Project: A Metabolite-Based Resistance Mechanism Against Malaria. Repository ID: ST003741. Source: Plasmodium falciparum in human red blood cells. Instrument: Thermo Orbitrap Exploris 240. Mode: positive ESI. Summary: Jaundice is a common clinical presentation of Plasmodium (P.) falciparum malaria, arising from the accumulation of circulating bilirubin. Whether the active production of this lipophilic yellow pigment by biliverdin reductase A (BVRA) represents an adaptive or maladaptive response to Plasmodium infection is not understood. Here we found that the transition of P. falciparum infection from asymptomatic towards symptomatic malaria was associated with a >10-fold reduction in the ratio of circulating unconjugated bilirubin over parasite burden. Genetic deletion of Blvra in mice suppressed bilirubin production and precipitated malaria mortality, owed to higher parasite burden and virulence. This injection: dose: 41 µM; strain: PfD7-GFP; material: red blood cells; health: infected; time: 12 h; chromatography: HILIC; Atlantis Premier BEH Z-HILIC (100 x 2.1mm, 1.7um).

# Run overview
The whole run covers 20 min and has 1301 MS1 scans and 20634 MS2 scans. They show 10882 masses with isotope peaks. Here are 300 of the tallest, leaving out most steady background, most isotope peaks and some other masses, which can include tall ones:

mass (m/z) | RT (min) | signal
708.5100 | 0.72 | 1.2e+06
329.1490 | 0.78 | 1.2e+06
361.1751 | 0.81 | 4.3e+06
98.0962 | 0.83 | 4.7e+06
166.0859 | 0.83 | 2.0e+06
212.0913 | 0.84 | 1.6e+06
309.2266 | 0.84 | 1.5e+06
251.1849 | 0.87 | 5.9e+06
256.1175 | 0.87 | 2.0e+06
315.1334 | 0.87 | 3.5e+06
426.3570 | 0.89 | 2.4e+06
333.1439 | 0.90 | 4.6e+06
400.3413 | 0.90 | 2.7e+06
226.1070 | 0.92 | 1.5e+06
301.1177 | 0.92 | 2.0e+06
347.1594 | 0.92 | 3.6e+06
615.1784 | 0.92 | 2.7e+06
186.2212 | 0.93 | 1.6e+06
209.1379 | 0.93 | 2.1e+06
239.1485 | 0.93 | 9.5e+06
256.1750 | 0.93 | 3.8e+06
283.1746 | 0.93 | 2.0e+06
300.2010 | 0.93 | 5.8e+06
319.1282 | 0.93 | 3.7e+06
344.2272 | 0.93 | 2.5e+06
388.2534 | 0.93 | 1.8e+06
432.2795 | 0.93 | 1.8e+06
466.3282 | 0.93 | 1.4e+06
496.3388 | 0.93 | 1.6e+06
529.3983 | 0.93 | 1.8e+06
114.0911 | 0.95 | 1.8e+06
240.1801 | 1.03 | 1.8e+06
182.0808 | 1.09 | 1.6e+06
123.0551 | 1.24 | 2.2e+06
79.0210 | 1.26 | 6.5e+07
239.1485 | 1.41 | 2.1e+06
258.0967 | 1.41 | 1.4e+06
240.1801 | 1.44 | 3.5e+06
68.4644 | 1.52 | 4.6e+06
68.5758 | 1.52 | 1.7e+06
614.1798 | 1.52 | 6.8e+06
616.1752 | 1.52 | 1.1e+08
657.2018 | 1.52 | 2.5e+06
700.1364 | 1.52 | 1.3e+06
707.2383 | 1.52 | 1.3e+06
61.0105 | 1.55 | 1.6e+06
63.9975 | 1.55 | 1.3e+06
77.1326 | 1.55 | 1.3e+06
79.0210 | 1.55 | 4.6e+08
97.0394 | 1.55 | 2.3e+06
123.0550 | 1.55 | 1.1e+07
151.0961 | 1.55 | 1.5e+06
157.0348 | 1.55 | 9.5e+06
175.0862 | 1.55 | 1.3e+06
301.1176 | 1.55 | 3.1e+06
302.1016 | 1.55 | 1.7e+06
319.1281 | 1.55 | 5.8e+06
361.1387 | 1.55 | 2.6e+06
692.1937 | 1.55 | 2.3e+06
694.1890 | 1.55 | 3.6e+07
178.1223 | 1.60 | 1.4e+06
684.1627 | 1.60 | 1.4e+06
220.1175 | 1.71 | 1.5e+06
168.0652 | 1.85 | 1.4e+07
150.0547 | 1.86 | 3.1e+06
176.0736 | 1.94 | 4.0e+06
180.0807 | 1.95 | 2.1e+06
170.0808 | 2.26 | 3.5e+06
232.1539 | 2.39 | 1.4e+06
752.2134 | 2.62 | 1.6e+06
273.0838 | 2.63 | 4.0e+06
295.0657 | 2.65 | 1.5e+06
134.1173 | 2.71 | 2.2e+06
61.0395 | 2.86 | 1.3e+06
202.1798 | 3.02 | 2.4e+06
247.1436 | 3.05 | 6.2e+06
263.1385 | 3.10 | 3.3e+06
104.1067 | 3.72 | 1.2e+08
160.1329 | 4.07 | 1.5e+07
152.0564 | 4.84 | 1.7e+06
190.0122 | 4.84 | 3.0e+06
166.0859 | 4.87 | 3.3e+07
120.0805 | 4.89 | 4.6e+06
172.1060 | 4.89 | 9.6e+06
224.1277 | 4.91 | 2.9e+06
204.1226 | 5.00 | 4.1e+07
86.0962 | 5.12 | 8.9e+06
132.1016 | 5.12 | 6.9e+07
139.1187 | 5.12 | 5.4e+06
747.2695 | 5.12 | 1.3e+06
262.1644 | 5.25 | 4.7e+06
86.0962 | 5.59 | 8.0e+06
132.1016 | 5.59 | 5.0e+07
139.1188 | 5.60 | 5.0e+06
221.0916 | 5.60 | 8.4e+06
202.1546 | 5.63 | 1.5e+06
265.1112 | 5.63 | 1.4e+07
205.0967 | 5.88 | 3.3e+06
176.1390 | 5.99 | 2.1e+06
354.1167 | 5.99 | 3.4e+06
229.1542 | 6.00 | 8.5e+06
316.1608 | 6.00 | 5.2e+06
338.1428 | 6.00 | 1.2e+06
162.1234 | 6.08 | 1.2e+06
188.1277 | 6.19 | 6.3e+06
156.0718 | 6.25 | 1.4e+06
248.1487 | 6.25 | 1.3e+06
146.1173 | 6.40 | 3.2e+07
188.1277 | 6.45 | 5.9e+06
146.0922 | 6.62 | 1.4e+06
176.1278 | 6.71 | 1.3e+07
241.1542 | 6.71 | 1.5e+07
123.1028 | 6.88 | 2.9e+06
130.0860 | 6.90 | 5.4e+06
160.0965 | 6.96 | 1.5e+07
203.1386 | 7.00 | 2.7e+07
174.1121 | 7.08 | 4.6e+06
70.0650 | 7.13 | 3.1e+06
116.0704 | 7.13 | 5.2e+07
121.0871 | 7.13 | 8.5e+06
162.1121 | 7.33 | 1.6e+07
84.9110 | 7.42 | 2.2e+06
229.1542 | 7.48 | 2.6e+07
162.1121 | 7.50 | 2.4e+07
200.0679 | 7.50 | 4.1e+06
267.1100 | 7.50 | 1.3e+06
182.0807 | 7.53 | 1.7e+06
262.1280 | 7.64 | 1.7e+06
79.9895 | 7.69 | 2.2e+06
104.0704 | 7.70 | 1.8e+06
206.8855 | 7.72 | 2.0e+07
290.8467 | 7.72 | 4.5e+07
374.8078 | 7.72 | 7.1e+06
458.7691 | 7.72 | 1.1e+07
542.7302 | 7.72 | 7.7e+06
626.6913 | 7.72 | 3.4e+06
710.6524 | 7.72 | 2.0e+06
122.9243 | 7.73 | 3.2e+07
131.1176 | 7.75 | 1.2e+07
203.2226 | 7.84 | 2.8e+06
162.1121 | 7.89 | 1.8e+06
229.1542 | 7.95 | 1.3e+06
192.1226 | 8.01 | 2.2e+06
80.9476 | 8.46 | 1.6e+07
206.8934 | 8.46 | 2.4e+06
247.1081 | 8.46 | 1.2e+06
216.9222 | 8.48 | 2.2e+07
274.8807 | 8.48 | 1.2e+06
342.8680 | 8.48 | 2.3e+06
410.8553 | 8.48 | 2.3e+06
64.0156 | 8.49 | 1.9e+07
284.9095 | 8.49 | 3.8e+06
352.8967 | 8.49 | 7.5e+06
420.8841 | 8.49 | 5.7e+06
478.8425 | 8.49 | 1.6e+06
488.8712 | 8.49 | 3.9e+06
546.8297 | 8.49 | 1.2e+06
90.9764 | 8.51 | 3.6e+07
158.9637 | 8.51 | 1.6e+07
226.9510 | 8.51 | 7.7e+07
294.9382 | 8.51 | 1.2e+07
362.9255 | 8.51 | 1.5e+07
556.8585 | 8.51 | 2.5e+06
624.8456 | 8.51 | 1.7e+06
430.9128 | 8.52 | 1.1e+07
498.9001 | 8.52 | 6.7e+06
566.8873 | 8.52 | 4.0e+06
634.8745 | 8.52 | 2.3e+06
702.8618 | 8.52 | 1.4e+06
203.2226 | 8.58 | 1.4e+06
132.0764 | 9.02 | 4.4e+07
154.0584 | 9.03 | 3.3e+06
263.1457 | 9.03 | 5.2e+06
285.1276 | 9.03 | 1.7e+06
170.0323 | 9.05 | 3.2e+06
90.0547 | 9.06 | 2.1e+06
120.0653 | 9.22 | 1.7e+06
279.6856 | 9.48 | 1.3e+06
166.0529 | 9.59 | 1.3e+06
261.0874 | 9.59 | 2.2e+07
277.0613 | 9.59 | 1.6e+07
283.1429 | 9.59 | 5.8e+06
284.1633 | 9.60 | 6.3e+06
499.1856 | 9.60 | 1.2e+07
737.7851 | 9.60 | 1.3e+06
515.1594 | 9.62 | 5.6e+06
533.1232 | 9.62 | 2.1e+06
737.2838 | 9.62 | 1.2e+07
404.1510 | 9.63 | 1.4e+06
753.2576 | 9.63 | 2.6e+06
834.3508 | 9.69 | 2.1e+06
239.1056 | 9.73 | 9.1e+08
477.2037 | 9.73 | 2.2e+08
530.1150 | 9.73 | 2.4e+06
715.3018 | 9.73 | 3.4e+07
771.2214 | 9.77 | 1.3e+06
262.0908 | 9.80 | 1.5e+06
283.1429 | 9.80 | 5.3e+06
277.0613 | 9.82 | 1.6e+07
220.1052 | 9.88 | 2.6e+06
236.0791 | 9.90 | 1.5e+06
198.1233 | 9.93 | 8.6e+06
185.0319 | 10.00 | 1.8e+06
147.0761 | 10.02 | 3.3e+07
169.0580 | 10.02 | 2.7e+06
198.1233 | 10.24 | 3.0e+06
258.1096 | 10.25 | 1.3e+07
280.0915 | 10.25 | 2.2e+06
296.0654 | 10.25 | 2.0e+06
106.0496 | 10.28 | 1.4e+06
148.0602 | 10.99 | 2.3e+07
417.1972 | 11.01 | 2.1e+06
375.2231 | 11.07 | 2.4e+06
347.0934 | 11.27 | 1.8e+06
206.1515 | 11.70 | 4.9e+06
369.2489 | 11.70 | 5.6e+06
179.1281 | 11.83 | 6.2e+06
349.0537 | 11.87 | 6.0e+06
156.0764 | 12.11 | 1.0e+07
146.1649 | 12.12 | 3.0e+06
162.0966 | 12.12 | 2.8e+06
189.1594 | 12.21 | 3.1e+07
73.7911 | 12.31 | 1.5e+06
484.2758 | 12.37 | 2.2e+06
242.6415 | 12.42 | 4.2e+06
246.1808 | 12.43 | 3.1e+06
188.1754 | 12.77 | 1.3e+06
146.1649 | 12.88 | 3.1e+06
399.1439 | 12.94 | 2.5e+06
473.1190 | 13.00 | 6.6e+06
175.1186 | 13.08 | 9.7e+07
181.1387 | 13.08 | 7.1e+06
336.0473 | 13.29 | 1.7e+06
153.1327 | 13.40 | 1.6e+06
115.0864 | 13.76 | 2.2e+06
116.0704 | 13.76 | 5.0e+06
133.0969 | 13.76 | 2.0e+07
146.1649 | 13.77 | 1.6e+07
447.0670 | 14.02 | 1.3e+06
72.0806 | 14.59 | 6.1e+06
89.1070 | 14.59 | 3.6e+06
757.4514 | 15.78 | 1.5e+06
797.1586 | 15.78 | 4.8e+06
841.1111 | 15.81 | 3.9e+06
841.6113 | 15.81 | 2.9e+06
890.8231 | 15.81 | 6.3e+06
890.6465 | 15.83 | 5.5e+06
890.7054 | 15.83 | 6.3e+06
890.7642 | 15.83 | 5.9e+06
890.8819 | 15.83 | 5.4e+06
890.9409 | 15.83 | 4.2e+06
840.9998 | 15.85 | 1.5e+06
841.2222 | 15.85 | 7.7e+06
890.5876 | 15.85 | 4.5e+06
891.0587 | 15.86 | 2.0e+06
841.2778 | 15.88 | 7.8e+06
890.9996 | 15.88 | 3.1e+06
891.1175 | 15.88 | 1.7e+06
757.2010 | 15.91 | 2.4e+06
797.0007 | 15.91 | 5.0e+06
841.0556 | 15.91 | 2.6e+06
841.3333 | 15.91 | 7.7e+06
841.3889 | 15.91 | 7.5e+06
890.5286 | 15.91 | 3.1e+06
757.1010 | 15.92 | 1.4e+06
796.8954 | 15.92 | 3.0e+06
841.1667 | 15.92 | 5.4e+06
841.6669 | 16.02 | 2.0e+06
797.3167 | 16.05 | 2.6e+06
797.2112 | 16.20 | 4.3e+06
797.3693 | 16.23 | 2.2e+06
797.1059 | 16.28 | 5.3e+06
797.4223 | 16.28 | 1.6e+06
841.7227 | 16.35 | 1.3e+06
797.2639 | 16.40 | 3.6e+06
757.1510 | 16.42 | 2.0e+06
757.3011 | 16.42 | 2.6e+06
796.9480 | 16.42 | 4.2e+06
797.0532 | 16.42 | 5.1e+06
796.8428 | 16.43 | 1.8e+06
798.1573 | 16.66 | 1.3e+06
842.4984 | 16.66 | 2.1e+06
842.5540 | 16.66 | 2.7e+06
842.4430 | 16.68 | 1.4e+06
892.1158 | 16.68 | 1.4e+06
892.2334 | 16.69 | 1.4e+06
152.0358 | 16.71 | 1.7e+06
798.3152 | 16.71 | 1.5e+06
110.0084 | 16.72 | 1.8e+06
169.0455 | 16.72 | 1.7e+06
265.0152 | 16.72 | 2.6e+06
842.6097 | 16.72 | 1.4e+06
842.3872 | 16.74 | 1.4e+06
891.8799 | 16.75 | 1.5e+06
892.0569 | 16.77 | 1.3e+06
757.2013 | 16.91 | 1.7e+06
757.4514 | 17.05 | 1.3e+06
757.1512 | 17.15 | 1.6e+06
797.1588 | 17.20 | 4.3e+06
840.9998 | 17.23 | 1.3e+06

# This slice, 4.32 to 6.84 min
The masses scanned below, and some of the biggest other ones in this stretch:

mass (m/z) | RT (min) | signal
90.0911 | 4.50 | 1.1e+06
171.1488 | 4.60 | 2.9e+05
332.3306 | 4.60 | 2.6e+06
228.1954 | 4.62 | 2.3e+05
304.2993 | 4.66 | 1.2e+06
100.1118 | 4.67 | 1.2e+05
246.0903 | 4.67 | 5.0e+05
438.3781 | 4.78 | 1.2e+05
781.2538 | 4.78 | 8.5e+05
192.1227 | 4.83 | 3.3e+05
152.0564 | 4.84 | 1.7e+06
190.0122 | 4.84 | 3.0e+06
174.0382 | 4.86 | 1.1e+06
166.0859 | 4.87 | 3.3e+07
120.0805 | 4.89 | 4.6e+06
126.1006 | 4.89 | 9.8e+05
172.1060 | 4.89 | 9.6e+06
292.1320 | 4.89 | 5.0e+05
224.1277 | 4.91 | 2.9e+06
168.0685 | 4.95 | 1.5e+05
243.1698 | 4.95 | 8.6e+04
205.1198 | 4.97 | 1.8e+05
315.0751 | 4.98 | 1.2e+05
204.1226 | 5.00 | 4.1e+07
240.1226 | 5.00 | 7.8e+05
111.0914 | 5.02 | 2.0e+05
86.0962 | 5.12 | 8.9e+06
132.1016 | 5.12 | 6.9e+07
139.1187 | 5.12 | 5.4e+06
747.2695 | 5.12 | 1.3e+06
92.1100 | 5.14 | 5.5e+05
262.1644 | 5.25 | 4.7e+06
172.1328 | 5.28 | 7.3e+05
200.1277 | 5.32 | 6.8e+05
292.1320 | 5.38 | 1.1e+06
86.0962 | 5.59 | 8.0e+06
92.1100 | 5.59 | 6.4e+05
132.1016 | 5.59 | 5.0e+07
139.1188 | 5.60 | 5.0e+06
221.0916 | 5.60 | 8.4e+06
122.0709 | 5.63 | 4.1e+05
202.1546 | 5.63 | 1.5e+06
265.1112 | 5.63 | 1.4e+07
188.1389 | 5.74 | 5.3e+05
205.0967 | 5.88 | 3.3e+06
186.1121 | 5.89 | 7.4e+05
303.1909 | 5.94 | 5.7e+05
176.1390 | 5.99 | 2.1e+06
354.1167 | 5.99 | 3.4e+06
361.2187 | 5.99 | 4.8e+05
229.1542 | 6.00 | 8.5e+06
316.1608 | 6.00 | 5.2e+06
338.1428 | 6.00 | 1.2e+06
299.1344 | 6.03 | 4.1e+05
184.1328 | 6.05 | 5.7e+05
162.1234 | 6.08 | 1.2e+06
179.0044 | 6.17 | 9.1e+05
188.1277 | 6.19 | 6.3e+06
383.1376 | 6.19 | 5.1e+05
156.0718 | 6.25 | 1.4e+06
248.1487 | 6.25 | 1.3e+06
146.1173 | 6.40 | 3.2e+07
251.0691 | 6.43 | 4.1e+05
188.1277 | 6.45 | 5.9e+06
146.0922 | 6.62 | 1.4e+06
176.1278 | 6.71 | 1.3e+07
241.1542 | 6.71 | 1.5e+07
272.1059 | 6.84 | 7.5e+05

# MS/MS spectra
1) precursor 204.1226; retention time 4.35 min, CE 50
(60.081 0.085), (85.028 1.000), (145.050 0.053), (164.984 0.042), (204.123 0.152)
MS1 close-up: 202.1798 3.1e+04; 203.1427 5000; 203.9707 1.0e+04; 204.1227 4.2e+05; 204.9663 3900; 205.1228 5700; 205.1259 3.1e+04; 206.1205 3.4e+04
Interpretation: The ion is C9H18NO4+. Confidence 1.00. Likely class: Carboxylic acids and derivatives.
Peaks: 60.081 = C3H10N+; 85.028 = C4H5O2+; 145.050 = C6H9O4+ (loss of C3H9N); 204.123 = C9H18NO4+ (precursor)

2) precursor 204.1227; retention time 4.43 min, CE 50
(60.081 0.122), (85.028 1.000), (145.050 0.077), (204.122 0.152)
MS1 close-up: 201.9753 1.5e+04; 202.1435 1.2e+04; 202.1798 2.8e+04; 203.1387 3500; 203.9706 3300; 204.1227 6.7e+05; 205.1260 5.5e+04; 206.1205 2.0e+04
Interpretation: The ion is C9H18NO4+. Confidence 1.00. Likely class: Carboxylic acids and derivatives.
Peaks: 60.081 = C3H10N+; 85.028 = C4H5O2+; 145.050 = C6H9O4+ (loss of C3H9N); 204.122 = C9H18NO4+ (precursor)

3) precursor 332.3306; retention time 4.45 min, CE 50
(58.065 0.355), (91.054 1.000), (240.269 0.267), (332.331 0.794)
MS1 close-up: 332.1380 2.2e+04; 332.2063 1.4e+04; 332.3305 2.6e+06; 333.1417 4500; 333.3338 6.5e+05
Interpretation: Benzyl-dimethyl-tetradecylammonium, CCCCCCCCCCCCCC[N+](C)(C)Cc1ccccc1 or a close isomer (C23H42N, [M]+). Confidence 0.97. Likely class: Benzene and substituted derivatives.
Peaks: 58.065 = C3H8N+; 91.054 = C7H7+; 240.269 = C16H34N+ (loss of C7H8); 332.331 = C23H42N+ (precursor)

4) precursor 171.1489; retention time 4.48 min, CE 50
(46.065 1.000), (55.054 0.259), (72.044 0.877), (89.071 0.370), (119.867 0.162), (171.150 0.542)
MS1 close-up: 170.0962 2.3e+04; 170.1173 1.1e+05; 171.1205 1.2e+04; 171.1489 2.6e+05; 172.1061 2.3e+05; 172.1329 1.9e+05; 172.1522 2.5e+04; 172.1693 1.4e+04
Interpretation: Likely formula C9H18N2O ([M+H]+, ion C9H19N2O+). Confidence 0.99. Likely class: Organic carbonic acids and derivatives.
Peaks: 46.065 = C2H8N+; 55.054 = C4H7+; 72.044 = C3H6NO+ (loss of C6H13N); 89.071 = C3H9N2O+ (loss of C6H10); 171.150 = C9H19N2O+ (precursor)
Ranked candidates for C9H18N2O [M+H]+: 3-Cyclohexyl-1,1-dimethylurea, CN(C)C(=O)NC1CCCCC1, p=19%; other, p=81%

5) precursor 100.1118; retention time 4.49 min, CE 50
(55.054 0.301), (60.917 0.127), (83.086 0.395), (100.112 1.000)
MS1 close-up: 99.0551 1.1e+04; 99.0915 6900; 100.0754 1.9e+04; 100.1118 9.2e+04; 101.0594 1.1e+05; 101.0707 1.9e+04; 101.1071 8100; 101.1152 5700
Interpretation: The ion is C6H14N+. Confidence 1.00.
Peaks: 55.054 = C4H7+ (loss of C2H7N); 83.086 = C6H11+ (loss of NH3); 100.112 = C6H14N+ (precursor)

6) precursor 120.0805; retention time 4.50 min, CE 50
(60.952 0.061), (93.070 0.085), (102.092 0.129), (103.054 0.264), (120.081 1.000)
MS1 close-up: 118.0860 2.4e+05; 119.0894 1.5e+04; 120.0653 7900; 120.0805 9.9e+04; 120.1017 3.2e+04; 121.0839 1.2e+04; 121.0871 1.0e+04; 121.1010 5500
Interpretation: The ion is C8H10N+. Possibly formed in the source. Confidence 0.99.
Peaks: 93.070 = C7H9+ (loss of HCN); 103.054 = C8H7+ (loss of NH3); 120.081 = C8H10N+ (precursor)

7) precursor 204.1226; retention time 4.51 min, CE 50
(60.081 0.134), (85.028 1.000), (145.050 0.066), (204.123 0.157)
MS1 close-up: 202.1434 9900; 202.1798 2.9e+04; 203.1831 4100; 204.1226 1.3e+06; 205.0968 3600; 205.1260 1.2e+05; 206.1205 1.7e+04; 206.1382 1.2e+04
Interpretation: The ion is C9H18NO4+. Confidence 1.00. Likely class: Carboxylic acids and derivatives.
Peaks: 60.081 = C3H10N+; 85.028 = C4H5O2+; 145.050 = C6H9O4+ (loss of C3H9N); 204.123 = C9H18NO4+ (precursor)

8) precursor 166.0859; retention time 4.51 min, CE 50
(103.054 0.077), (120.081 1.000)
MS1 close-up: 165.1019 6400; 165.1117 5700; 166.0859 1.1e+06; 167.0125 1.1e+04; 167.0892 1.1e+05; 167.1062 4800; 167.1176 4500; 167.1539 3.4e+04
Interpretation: Phenylalanine, C9H11NO2, [M+H]+, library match (level 2). SMILES c1cccc(CC(N)C(=O)O)c1. Belongs to Carboxylic acids and derivatives.
Peaks: 103.054 = C8H7+ (loss of CH5NO2); 120.081 = C8H10N+ (loss of CH2O2)

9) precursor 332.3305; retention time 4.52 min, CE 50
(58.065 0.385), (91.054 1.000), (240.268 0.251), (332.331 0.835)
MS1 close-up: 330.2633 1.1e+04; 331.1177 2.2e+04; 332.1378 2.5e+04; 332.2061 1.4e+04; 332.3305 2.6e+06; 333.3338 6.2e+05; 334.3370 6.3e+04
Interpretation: Benzyl-dimethyl-tetradecylammonium, CCCCCCCCCCCCCC[N+](C)(C)Cc1ccccc1 or a close isomer (C23H42N, [M]+). Confidence 0.97. Likely class: Benzene and substituted derivatives.
Peaks: 58.065 = C3H8N+; 91.054 = C7H7+; 240.268 = C16H34N+ (loss of C7H8); 332.331 = C23H42N+ (precursor)

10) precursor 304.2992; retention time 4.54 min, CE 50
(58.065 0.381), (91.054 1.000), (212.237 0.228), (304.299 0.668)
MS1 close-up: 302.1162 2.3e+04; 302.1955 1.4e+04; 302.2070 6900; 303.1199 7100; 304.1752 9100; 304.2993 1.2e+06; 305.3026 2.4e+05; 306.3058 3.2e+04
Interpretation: The ion is C21H38N+. Confidence 1.00. Likely class: Benzene and substituted derivatives.
Peaks: 58.065 = C3H8N+; 91.054 = C7H7+; 212.237 = C14H30N+ (loss of C7H8); 304.299 = C21H38N+ (precursor)

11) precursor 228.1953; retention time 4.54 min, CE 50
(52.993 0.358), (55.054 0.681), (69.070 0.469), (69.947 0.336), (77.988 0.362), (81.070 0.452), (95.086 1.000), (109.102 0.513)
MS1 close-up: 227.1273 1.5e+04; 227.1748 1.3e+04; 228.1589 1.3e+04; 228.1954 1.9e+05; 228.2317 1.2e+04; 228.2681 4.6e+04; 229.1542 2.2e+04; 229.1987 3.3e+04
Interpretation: The ion is C13H26NO2+. Confidence 1.00.
Peaks: 55.054 = C4H7+; 69.070 = C5H9+; 81.070 = C6H9+; 95.086 = C7H11+; 109.102 = C8H13+

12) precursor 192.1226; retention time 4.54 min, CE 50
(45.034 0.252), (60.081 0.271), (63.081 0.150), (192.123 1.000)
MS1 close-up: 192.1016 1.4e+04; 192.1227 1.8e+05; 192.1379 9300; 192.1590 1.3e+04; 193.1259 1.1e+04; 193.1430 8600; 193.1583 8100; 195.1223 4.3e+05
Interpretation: The ion is C8H18NO4+. Confidence 0.97.
Peaks: 45.034 = C2H5O+; 60.081 = C3H10N+; 192.123 = C8H18NO4+ (precursor)

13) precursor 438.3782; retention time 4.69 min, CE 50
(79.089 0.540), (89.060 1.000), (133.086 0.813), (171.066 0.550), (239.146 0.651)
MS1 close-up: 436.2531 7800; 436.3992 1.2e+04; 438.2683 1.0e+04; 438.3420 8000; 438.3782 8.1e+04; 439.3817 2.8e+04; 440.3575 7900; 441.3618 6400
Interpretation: Best ion formula, uncertain: C23H52NO6+. The call may need more than this one scan. Confidence 0.66.
Ranked candidates for C23H48O6 [M+NH4]+: 2-[2-[2-[2-(2-tridecoxyethoxy)ethoxy]ethoxy]ethoxy]ethanol, CCCCCCCCCCCCCOCCOCCOCCOCCOCCO, p=11%; CCCCCCCCCCCC(C)OCCOCCOCCOCCOCCO (in silico), p=7%; other, p=82%

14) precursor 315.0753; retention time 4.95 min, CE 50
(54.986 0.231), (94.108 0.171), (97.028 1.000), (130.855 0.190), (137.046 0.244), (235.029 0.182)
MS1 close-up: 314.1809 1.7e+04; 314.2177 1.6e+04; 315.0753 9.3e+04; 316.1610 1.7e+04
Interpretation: Tentative formulas, best first: C11H15N4O5S+ 0.59. The first would be C11H14N4O5S as [M+H]+. Assuming C11H15N4O5S+: fragments: 235.029 C9H7N4O2S+, 137.046 C5H5N4O+, 97.028 C5H5O2+. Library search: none.

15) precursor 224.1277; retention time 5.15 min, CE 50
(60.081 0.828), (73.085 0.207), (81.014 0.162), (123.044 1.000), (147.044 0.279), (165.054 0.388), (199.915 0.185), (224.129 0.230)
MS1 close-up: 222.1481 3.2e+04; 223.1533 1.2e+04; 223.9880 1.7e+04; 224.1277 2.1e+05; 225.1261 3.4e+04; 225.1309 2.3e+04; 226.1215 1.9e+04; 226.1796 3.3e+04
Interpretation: [M]+ of C12H18NO3, probably tyrosine betaine, C[N+](C)(C)C(Cc1ccc(O)cc1)C(=O)O. Confidence 0.72. Likely class: Carboxylic acids and derivatives.
Peaks: 60.081 = C3H10N+ protonated trimethylamine; 123.044 = C7H7O2+; 147.044 = C9H7O2+; 165.054 = C9H9O3+ (loss of C3H9N); 224.129 = C12H18NO3+ (precursor)
Ranked candidates for C12H18NO3 [M]+: tyrosine betaine, C[N+](C)(C)C(Cc1ccc(O)cc1)C(=O)O, p=72%; other, p=28%

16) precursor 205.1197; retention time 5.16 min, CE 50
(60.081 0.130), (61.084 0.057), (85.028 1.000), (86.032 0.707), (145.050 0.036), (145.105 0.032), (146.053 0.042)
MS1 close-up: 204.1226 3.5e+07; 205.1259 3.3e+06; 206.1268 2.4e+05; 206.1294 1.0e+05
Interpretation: Fragments with one fitting formula: 85.028 C4H5O2+, 60.081 C3H10N+. Commonly read as 85.028 (the acylcarnitine marker), though other structures fit. Formula: undetermined. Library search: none. The spectrum may be mixed.

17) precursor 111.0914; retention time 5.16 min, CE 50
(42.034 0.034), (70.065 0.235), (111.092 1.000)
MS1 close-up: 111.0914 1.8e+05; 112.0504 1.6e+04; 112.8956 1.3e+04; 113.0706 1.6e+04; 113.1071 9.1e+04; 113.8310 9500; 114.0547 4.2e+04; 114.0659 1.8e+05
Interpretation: The ion is C6H11N2+. This scan alone may not settle the call. Confidence 0.97.
Peaks: 42.034 = C2H4N+ (loss of C4H7N); 70.065 = C4H8N+ (loss of C2H3N); 111.092 = C6H11N2+ (precursor)

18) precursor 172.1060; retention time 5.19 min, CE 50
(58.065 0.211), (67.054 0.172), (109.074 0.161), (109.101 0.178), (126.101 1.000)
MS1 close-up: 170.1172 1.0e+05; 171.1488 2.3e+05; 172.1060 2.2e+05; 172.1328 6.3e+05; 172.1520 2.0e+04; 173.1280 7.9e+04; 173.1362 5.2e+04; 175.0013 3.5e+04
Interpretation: Neutral losses: CH2O2 to 126.101. Fragments with one fitting formula: 58.065 C3H8N+. Formula: undetermined. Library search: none. The spectrum may be mixed.

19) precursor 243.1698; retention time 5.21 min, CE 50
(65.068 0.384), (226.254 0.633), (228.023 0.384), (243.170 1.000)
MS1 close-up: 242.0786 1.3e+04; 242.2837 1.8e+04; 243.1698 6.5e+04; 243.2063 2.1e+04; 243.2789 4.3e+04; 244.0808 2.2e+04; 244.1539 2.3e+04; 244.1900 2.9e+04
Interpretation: Best ion formula, uncertain: C12H23N2O3+. This scan alone may not settle the call. Much of the strong signal is not assigned to this ion.

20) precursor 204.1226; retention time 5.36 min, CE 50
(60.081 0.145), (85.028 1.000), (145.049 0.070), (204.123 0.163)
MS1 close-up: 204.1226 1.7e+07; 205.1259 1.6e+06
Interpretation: The ion is C9H18NO4+. Confidence 1.00. Likely class: Carboxylic acids and derivatives.
Peaks: 60.081 = C3H10N+; 85.028 = C4H5O2+; 145.049 = C6H9O4+ (loss of C3H9N); 204.123 = C9H18NO4+ (precursor)

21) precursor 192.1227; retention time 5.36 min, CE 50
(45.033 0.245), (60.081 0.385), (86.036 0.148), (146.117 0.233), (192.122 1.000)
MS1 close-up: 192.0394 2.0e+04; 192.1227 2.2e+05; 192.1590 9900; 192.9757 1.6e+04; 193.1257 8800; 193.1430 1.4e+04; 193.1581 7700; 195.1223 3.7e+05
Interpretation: The ion is C8H18NO4+. Confidence 0.98.
Peaks: 45.033 = C2H5O+; 60.081 = C3H10N+; 146.117 = C7H16NO2+ (loss of CH2O2); 192.122 = C8H18NO4+ (precursor)

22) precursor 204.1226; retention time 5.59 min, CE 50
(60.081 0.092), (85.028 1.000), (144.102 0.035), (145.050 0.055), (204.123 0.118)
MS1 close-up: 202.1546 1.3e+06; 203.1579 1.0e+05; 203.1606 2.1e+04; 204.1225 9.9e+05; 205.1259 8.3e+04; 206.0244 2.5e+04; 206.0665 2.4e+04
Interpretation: Neutral formula C9H17NO4 ([M+H]+); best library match Acetylcarnitine, SMILES CC(=O)OC(CC(=O)[O-])C[N+](C)(C)C. Class: Lipids and lipid-like molecules / Fatty Acyls.
Peaks: 60.081 = C3H10N+ protonated trimethylamine; 85.028 = C4H5O2+ acylcarnitine marker; 144.102 = C7H14NO2+ (loss of C2H4O2); 145.050 = C6H9O4+ (loss of C3H9N); 204.123 = C9H18NO4+ (precursor)

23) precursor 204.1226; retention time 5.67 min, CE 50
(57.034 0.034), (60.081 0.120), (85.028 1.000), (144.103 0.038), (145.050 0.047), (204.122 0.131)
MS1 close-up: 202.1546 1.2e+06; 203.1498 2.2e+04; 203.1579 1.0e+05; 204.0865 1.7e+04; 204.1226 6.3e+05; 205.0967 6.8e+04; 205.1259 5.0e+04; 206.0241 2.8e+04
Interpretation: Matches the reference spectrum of Acetylcarnitine. Formula C9H17NO4, ion [M+H]+, structure CC(=O)OC(CC(=O)[O-])C[N+](C)(C)C. (Lipids and lipid-like molecules / Fatty Acyls).
Peaks: 57.034 = C3H5O+; 60.081 = C3H10N+ protonated trimethylamine; 85.028 = C4H5O2+ acylcarnitine marker; 145.050 = C6H9O4+ (loss of C3H9N); 204.122 = C9H18NO4+ (precursor)

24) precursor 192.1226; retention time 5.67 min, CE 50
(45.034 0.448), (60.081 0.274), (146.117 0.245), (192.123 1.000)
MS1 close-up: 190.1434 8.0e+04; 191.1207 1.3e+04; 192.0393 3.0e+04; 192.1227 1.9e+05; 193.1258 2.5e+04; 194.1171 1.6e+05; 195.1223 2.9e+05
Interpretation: The ion is C8H18NO4+. Confidence 1.00.
Peaks: 45.034 = C2H5O+; 60.081 = C3H10N+; 146.117 = C7H16NO2+ (loss of CH2O2); 192.123 = C8H18NO4+ (precursor)

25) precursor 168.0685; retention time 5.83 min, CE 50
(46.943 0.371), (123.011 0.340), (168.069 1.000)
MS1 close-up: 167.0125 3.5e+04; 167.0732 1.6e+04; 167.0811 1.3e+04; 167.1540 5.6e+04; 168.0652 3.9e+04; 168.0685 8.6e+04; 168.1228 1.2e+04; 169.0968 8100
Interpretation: The ion is C5H14NO3S+. This scan alone may not settle the call.

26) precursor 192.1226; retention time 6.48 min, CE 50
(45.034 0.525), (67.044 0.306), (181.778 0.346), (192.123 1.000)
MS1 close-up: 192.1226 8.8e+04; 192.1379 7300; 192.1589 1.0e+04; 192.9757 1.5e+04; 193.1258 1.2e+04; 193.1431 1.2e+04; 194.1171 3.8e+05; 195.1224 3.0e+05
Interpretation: Best ion formula, uncertain: C8H18NO4+.

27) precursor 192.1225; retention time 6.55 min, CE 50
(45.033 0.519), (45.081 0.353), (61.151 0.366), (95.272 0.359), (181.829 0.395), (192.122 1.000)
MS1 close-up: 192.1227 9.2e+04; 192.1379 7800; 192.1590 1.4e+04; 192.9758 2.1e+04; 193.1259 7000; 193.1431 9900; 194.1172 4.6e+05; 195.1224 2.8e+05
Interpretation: The ion is C8H18NO4+. This scan alone may not settle the call.

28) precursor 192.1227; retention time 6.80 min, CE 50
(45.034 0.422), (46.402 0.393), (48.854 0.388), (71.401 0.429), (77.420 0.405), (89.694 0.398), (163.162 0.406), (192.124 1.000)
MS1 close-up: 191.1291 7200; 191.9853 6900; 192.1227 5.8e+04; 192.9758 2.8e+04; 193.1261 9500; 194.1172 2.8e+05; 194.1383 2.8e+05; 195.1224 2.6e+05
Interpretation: The ion is C8H18NO4+. This scan alone may not settle the call. Much of the strong signal is not assigned to this ion.

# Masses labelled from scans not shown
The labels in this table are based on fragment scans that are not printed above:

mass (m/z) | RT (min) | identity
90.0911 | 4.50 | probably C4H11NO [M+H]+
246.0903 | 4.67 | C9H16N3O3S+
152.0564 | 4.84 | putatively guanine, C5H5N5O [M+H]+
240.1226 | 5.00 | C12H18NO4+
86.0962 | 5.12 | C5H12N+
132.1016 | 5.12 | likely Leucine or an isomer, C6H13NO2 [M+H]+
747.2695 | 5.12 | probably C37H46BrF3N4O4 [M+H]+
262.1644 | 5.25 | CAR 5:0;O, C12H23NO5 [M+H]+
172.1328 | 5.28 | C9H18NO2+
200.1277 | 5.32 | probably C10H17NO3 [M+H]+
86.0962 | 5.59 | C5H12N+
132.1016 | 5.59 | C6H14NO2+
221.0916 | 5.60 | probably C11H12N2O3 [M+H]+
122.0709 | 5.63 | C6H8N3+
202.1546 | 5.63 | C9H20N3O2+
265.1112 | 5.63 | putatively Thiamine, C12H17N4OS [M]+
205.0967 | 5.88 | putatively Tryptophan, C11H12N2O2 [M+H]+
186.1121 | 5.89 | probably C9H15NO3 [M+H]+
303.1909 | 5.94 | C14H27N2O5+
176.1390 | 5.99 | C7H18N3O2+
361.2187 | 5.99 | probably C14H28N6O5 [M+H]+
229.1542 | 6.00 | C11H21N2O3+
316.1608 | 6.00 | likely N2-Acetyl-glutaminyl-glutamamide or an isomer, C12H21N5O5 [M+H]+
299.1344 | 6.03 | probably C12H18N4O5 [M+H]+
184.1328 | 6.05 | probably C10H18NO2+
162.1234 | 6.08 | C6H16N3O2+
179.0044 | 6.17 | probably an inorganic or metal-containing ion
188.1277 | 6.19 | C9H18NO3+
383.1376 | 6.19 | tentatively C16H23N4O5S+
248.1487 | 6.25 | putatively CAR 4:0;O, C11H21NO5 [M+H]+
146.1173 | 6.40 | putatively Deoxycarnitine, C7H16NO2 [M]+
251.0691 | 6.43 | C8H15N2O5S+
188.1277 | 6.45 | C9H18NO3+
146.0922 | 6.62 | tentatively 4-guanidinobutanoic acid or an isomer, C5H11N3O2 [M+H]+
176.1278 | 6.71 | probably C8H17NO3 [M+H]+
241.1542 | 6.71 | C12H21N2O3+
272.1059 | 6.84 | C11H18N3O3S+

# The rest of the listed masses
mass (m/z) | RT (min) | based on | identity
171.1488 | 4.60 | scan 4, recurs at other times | probably C9H18N2O [M+H]+ (perhaps background, or a peak's tail)
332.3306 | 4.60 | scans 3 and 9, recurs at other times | Benzyl-dimethyl-tetradecylammonium or an isomer, C23H42N [M]+, usually a lab contaminant (perhaps background, or a peak's tail)
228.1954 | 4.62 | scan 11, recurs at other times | C13H26NO2+ (perhaps background, or a peak's tail)
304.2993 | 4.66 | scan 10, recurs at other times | C21H38N+ (perhaps background, or a peak's tail)
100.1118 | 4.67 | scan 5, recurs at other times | C6H14N+ (perhaps background, or a peak's tail)
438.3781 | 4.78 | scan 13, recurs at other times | tentatively C23H52NO6+ (perhaps background, or a peak's tail)
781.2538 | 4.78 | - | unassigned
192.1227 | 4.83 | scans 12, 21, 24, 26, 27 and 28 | C8H18NO4+
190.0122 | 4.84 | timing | probably [M+K]+ of the molecule that gives 152.0564 (putatively guanine)
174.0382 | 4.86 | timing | probably [M+Na]+ of the molecule that gives 152.0564 (putatively guanine)
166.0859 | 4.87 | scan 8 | putatively Phenylalanine, C9H11NO2 [M+H]+
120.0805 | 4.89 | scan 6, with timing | C8H10N+, probably an in-source fragment of the molecule that gives 166.0859 (putatively Phenylalanine)
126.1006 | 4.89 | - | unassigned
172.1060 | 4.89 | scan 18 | unassigned
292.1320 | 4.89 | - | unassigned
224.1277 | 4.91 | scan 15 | likely tyrosine betaine, C12H18NO3 [M]+
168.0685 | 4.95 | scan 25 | probably C5H14NO3S+
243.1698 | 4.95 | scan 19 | tentatively C12H23N2O3+ (the spectrum may be mixed)
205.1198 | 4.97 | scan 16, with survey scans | probably an isotope peak of 204.1226
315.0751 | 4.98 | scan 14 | unassigned
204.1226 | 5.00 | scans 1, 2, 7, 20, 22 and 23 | putatively Acetylcarnitine, C9H17NO4 [M+H]+
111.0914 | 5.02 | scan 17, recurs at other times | probably C6H11N2+ (perhaps background, or a peak's tail)
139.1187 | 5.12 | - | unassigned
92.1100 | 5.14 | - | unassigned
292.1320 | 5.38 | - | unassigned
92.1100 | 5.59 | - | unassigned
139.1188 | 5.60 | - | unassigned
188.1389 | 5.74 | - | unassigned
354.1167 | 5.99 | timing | probably [M+K]+ of the molecule that gives 316.1608 (likely N2-Acetyl-glutaminyl-glutamamide or an isomer)
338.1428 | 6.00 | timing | probably [M+Na]+ of the molecule that gives 316.1608 (likely N2-Acetyl-glutaminyl-glutamamide or an isomer)
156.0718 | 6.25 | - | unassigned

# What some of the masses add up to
- At 4.84 min, 3 masses probably come from one molecule, putatively guanine (C5H5N5O): 152.0564 [M+H]+, 174.0382 [M+Na]+ and 190.0122 [M+K]+.
- At 4.87 min, 2 masses probably come from one molecule, putatively Phenylalanine (C9H11NO2): 166.0859 [M+H]+ and 120.0805 fragment.
- At 6.00 min, 3 masses probably come from one molecule, likely N2-Acetyl-glutaminyl-glutamamide or an isomer (C12H21N5O5): 316.1608 [M+H]+, 338.1428 [M+Na]+ and 354.1167 [M+K]+.